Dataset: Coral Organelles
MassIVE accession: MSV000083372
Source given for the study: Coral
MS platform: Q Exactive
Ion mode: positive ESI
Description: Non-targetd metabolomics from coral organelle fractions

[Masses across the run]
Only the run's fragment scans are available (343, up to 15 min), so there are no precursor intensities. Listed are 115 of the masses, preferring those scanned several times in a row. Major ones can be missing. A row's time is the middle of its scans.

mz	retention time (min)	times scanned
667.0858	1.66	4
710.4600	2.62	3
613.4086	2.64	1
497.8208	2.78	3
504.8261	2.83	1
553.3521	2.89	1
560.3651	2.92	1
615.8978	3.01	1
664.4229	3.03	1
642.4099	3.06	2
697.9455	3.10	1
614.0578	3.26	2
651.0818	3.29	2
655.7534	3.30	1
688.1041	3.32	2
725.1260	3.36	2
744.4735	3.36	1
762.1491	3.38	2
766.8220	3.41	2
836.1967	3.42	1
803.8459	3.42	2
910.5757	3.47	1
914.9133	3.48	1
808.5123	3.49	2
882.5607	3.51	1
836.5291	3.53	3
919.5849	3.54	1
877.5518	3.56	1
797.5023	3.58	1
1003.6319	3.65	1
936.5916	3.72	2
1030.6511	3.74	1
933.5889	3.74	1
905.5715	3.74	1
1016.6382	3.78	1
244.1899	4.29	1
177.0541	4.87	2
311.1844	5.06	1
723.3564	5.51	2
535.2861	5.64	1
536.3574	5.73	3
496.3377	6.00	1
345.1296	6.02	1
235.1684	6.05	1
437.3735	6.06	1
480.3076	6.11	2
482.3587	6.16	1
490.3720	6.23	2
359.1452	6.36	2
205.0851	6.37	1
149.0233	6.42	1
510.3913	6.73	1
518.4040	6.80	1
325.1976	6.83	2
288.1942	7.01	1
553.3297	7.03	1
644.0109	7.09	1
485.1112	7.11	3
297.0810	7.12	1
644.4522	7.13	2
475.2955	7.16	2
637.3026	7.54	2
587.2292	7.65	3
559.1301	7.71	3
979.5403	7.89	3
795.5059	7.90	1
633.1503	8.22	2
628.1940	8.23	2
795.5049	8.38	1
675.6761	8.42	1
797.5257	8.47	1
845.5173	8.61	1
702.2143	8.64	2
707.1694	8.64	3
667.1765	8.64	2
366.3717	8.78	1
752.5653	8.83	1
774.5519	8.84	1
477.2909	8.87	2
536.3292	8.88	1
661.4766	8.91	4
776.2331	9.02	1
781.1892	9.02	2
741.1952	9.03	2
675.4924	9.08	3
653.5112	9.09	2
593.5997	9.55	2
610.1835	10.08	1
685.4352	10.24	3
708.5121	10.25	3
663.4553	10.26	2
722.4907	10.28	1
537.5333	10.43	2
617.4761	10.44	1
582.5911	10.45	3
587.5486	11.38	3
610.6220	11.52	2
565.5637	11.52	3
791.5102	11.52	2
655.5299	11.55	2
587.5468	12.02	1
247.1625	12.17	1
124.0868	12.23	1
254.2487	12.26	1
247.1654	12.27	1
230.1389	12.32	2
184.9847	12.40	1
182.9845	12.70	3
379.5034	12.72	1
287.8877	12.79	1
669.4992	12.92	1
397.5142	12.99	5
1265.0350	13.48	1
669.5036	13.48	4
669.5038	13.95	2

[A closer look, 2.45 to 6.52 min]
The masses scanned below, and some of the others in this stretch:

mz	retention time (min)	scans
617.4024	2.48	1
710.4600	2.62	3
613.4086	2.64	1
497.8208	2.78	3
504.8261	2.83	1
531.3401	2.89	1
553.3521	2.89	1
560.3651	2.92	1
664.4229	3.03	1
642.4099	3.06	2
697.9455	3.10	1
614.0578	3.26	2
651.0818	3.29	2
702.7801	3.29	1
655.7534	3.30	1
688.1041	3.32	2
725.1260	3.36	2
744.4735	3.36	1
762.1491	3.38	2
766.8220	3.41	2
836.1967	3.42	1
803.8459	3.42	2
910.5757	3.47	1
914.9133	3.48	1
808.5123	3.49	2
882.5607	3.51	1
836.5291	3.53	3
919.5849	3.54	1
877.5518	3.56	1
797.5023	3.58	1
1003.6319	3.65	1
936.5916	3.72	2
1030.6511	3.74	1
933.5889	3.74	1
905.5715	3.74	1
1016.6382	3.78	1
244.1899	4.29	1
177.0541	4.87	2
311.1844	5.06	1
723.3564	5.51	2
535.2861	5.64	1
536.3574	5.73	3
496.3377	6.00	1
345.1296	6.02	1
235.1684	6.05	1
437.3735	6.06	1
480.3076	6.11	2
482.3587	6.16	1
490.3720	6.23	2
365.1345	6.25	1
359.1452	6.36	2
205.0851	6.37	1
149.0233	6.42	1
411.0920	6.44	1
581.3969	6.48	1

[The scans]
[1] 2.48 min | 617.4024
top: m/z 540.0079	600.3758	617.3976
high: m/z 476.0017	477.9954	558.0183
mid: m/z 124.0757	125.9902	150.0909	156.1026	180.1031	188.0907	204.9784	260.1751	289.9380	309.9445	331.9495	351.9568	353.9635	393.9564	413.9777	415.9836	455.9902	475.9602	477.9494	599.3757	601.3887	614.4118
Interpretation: Precursor loses NH3 to 600.3758. Small ions: 156.1026 C8H14NO2+, 124.0757 C7H10NO+.

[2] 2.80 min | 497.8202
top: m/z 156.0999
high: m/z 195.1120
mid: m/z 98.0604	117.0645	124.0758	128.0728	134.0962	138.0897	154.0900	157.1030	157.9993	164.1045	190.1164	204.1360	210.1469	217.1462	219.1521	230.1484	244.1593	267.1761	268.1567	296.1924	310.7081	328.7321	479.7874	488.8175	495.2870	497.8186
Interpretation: Small ions: 134.0962 C9H12N+, 124.0758 C7H10NO+, 98.0604 C5H8NO+.

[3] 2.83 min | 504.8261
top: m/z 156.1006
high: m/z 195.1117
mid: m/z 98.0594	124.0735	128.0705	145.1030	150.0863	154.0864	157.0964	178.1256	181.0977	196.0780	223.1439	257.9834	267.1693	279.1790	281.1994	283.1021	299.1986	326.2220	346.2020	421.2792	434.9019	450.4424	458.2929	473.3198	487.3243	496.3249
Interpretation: Small ions: 154.0864 C8H12NO2+, 128.0705 C6H10NO2+.

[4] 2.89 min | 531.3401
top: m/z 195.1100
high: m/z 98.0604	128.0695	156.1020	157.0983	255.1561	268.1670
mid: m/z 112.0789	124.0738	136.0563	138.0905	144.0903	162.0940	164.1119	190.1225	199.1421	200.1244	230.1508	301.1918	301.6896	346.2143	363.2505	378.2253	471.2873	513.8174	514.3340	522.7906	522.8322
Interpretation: Small ions: 156.1020 C8H14NO2+, 98.0604 C5H8NO+.

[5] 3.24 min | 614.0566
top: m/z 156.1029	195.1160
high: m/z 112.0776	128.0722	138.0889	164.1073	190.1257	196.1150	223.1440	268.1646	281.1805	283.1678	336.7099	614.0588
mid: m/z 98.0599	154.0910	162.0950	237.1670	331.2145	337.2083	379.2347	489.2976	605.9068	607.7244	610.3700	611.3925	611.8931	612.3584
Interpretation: Small ions: 164.1073 C10H14NO+, 98.0599 C5H8NO+.

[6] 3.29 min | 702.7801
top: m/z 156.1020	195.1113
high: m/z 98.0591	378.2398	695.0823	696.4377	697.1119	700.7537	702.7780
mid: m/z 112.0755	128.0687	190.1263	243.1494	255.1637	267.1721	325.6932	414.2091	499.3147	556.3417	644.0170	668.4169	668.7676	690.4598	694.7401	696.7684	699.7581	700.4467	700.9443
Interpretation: Small ions: 156.1020 C8H14NO2+, 112.0755 C6H10NO+.

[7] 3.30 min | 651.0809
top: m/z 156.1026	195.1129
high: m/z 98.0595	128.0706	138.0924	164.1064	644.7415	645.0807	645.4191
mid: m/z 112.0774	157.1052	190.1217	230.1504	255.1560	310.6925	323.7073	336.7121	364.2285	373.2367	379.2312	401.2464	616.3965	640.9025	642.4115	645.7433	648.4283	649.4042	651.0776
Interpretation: Small ions: 156.1026 C8H14NO2+, 128.0706 C6H10NO2+.

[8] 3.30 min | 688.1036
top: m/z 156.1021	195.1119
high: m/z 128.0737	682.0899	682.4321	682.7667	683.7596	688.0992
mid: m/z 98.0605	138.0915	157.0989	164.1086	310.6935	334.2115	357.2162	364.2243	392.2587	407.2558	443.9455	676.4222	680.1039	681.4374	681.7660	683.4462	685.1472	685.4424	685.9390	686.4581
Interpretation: Small ions: 156.1021 C8H14NO2+, 138.0915 C8H12NO+, 98.0605 C5H8NO+.

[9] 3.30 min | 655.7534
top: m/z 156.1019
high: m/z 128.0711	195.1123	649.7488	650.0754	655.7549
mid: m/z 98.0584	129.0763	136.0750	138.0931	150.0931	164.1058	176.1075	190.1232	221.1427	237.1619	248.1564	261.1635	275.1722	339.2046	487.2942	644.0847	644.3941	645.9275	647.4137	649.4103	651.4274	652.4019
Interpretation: Small ions: 156.1019 C8H14NO2+, 128.0711 C6H10NO2+.

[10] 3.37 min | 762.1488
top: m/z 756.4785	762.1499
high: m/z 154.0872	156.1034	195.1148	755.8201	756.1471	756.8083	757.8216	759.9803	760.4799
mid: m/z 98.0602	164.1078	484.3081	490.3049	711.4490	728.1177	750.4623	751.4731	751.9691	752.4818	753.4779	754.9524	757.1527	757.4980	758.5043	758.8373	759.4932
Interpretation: Small ions: 164.1078 C10H14NO+, 98.0602 C5H8NO+.

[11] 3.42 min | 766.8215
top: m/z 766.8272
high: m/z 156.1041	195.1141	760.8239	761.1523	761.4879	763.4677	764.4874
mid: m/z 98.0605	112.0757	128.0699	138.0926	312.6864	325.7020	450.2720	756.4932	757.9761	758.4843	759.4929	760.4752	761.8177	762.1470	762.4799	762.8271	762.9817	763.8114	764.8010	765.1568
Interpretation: Small ions: 112.0757 C6H10NO+, 98.0605 C5H8NO+.

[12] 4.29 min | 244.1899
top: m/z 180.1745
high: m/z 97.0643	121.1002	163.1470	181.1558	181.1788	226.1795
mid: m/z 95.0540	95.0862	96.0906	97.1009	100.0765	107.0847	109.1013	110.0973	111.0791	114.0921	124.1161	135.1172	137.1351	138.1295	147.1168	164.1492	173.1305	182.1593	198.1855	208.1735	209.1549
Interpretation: Tentative composition C13H26NO3+. This scan alone may not settle the call.
Peaks: m/z 95.0862 C7H11+ | m/z 97.0643 C6H9O+ | m/z 97.1009 C7H13+ | m/z 100.0765 C5H10NO+ | m/z 107.0847 C8H11+ | m/z 109.1013 C8H13+ | m/z 110.0973 C7H12N+ | m/z 114.0921 C6H12NO+ | m/z 135.1172 C10H15+ | m/z 147.1168 C11H15+ | m/z 180.1745 C12H22N+ | m/z 198.1855 C12H24NO+ | m/z 226.1795 C13H24NO2+

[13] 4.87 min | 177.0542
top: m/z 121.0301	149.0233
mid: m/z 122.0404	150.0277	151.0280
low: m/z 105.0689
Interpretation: [M+H-H2O]+ of C10H10O4; best candidate, uncertain: Monoethyl phthalate, CCOC(=O)c1ccccc1C(=O)O. This scan alone may not settle the call.
Candidates for C10H10O4 [M+H-H2O]+, with the chance of each: Monoethyl phthalate, CCOC(=O)c1ccccc1C(=O)O (59%) | not listed (41%)
Peaks: m/z 149.0233 C8H5O3+

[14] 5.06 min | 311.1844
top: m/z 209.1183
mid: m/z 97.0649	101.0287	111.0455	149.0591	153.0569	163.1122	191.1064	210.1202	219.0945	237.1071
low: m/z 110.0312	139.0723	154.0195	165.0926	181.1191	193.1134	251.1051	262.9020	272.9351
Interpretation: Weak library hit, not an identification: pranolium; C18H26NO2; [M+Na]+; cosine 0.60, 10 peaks. Small ions: 163.1122 C11H15O+, 97.0649 C6H9O+.

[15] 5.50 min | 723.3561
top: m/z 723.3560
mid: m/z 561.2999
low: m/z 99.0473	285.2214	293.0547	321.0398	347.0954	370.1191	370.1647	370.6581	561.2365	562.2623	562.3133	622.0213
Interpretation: Likely formula C35H56O14 ([M+Na]+, ion C35H56NaO14+).

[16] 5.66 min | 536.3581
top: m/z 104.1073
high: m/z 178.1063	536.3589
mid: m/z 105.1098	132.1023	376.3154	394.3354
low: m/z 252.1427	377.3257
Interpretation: Likely LDGCC 20:5, CCC=CCC=CCC=CCC=CCC=CCCCC(=O)OCC(O)COC(OCC[N+](C)(C)C)C(=O)[O-] or a close isomer (C30H49NO7, [M+H]+).
Peaks: m/z 104.1073 C5H14NO+ | m/z 132.1023 C6H14NO2+ | m/z 377.3257 C21H45O5+ | m/z 536.3589 C30H50NO7+ precursor

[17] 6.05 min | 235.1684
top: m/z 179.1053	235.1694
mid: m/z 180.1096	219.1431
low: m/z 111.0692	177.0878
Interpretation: Tentative composition C15H23O2+. This scan alone may not settle the call.

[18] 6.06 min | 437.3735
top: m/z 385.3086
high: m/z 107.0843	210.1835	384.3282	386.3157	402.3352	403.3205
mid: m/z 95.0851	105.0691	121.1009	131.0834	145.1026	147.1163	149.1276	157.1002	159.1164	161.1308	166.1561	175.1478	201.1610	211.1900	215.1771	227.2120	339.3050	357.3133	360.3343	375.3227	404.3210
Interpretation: Precursor loses H2O + NH3 to 402.3352. Small ions: 159.1164 C12H15+, 147.1163 C11H15+, 121.1009 C9H13+, 95.0851 C7H11+.

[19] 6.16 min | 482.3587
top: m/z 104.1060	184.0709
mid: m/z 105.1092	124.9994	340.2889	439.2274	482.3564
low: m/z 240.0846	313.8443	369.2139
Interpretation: The ion is C24H53NO6P+. This scan alone may not settle the call.

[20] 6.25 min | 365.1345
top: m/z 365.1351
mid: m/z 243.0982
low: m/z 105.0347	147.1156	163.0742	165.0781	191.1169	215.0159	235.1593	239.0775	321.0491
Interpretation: Tentative composition C20H22NaO5+. This ion alone may not settle the call.

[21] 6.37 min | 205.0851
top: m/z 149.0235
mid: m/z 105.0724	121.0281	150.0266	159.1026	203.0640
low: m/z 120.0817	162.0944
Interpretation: Likely Monobutyl phthalate, CCCCOC(=O)c1ccccc1C(=O)O (C12H14O4, [M+H-H2O]+). Class: Benzene and substituted derivatives. This scan alone may not settle the call.
Candidates for C12H14O4 [M+H-H2O]+, with the chance of each: Monobutyl phthalate, CCCCOC(=O)c1ccccc1C(=O)O (70%) | not listed (30%)
Peaks: m/z 121.0281 C7H5O2+ | m/z 149.0235 C8H5O3+

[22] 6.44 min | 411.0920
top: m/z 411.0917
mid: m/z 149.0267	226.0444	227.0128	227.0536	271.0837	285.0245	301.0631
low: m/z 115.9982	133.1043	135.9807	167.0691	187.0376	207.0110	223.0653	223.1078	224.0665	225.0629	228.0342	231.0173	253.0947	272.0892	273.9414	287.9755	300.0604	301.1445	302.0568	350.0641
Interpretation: Tentative composition C20H15F3N2NaO3+. This ion alone may not settle the call.
Peaks: m/z 115.9982 C4HN2NaO+• | m/z 135.9807 C4FNNaO2+ | m/z 224.0665 C10H10F3NNa+ | m/z 271.0837 C16H12N2NaO+ | m/z 285.0245 C13H5F3N2NaO+ | m/z 301.0631 C18H11FNaO2+ | m/z 350.0641 C18H10F3N2NaO+• | m/z 411.0917 C20H15F3N2NaO3+ precursor

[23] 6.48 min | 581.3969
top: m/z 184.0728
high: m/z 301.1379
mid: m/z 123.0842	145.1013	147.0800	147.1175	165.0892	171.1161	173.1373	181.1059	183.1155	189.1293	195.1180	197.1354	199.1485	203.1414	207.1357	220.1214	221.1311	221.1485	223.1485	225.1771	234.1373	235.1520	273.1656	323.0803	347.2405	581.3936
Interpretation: Small ions: 147.1175 C11H15+, 145.1013 C11H13+.

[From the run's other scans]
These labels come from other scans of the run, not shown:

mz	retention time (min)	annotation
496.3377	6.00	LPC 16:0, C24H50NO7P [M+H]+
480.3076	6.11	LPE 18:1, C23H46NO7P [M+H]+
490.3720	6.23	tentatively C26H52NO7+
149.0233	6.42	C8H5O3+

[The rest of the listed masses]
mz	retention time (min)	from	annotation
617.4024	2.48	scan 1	no label
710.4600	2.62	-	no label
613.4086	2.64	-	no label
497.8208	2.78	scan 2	no label
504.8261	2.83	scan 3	no label
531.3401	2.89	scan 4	no label
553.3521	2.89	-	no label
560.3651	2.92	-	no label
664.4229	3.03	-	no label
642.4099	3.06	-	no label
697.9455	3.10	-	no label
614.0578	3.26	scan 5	no label
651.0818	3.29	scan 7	no label
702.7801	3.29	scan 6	no label
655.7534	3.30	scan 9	no label
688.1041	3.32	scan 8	no label
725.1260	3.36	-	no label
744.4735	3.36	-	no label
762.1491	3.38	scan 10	no label
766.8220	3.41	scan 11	no label
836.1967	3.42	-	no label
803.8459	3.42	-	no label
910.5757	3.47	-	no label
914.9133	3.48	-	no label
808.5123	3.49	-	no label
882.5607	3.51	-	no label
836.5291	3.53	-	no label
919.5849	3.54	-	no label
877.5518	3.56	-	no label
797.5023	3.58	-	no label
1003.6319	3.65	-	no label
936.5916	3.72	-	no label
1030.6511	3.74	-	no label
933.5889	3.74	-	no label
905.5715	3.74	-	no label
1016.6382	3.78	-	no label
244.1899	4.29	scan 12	tentatively C13H26NO3+
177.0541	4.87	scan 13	tentatively Monoethyl phthalate, C10H10O4 [M+H-H2O]+, usually a lab contaminant
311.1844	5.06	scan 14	no label
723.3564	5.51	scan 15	probably C35H56O14 [M+Na]+
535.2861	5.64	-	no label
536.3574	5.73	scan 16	likely LDGCC 20:5 or an isomer, C30H49NO7 [M+H]+
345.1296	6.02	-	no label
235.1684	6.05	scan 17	tentatively C15H23O2+
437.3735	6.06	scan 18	no label
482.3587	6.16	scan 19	probably C24H53NO6P+
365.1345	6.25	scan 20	tentatively C20H22NaO5+
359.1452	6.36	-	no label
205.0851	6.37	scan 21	likely Monobutyl phthalate, C12H14O4 [M+H-H2O]+, usually a lab contaminant
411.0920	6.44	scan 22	tentatively C20H15F3N2NaO3+
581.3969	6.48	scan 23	no label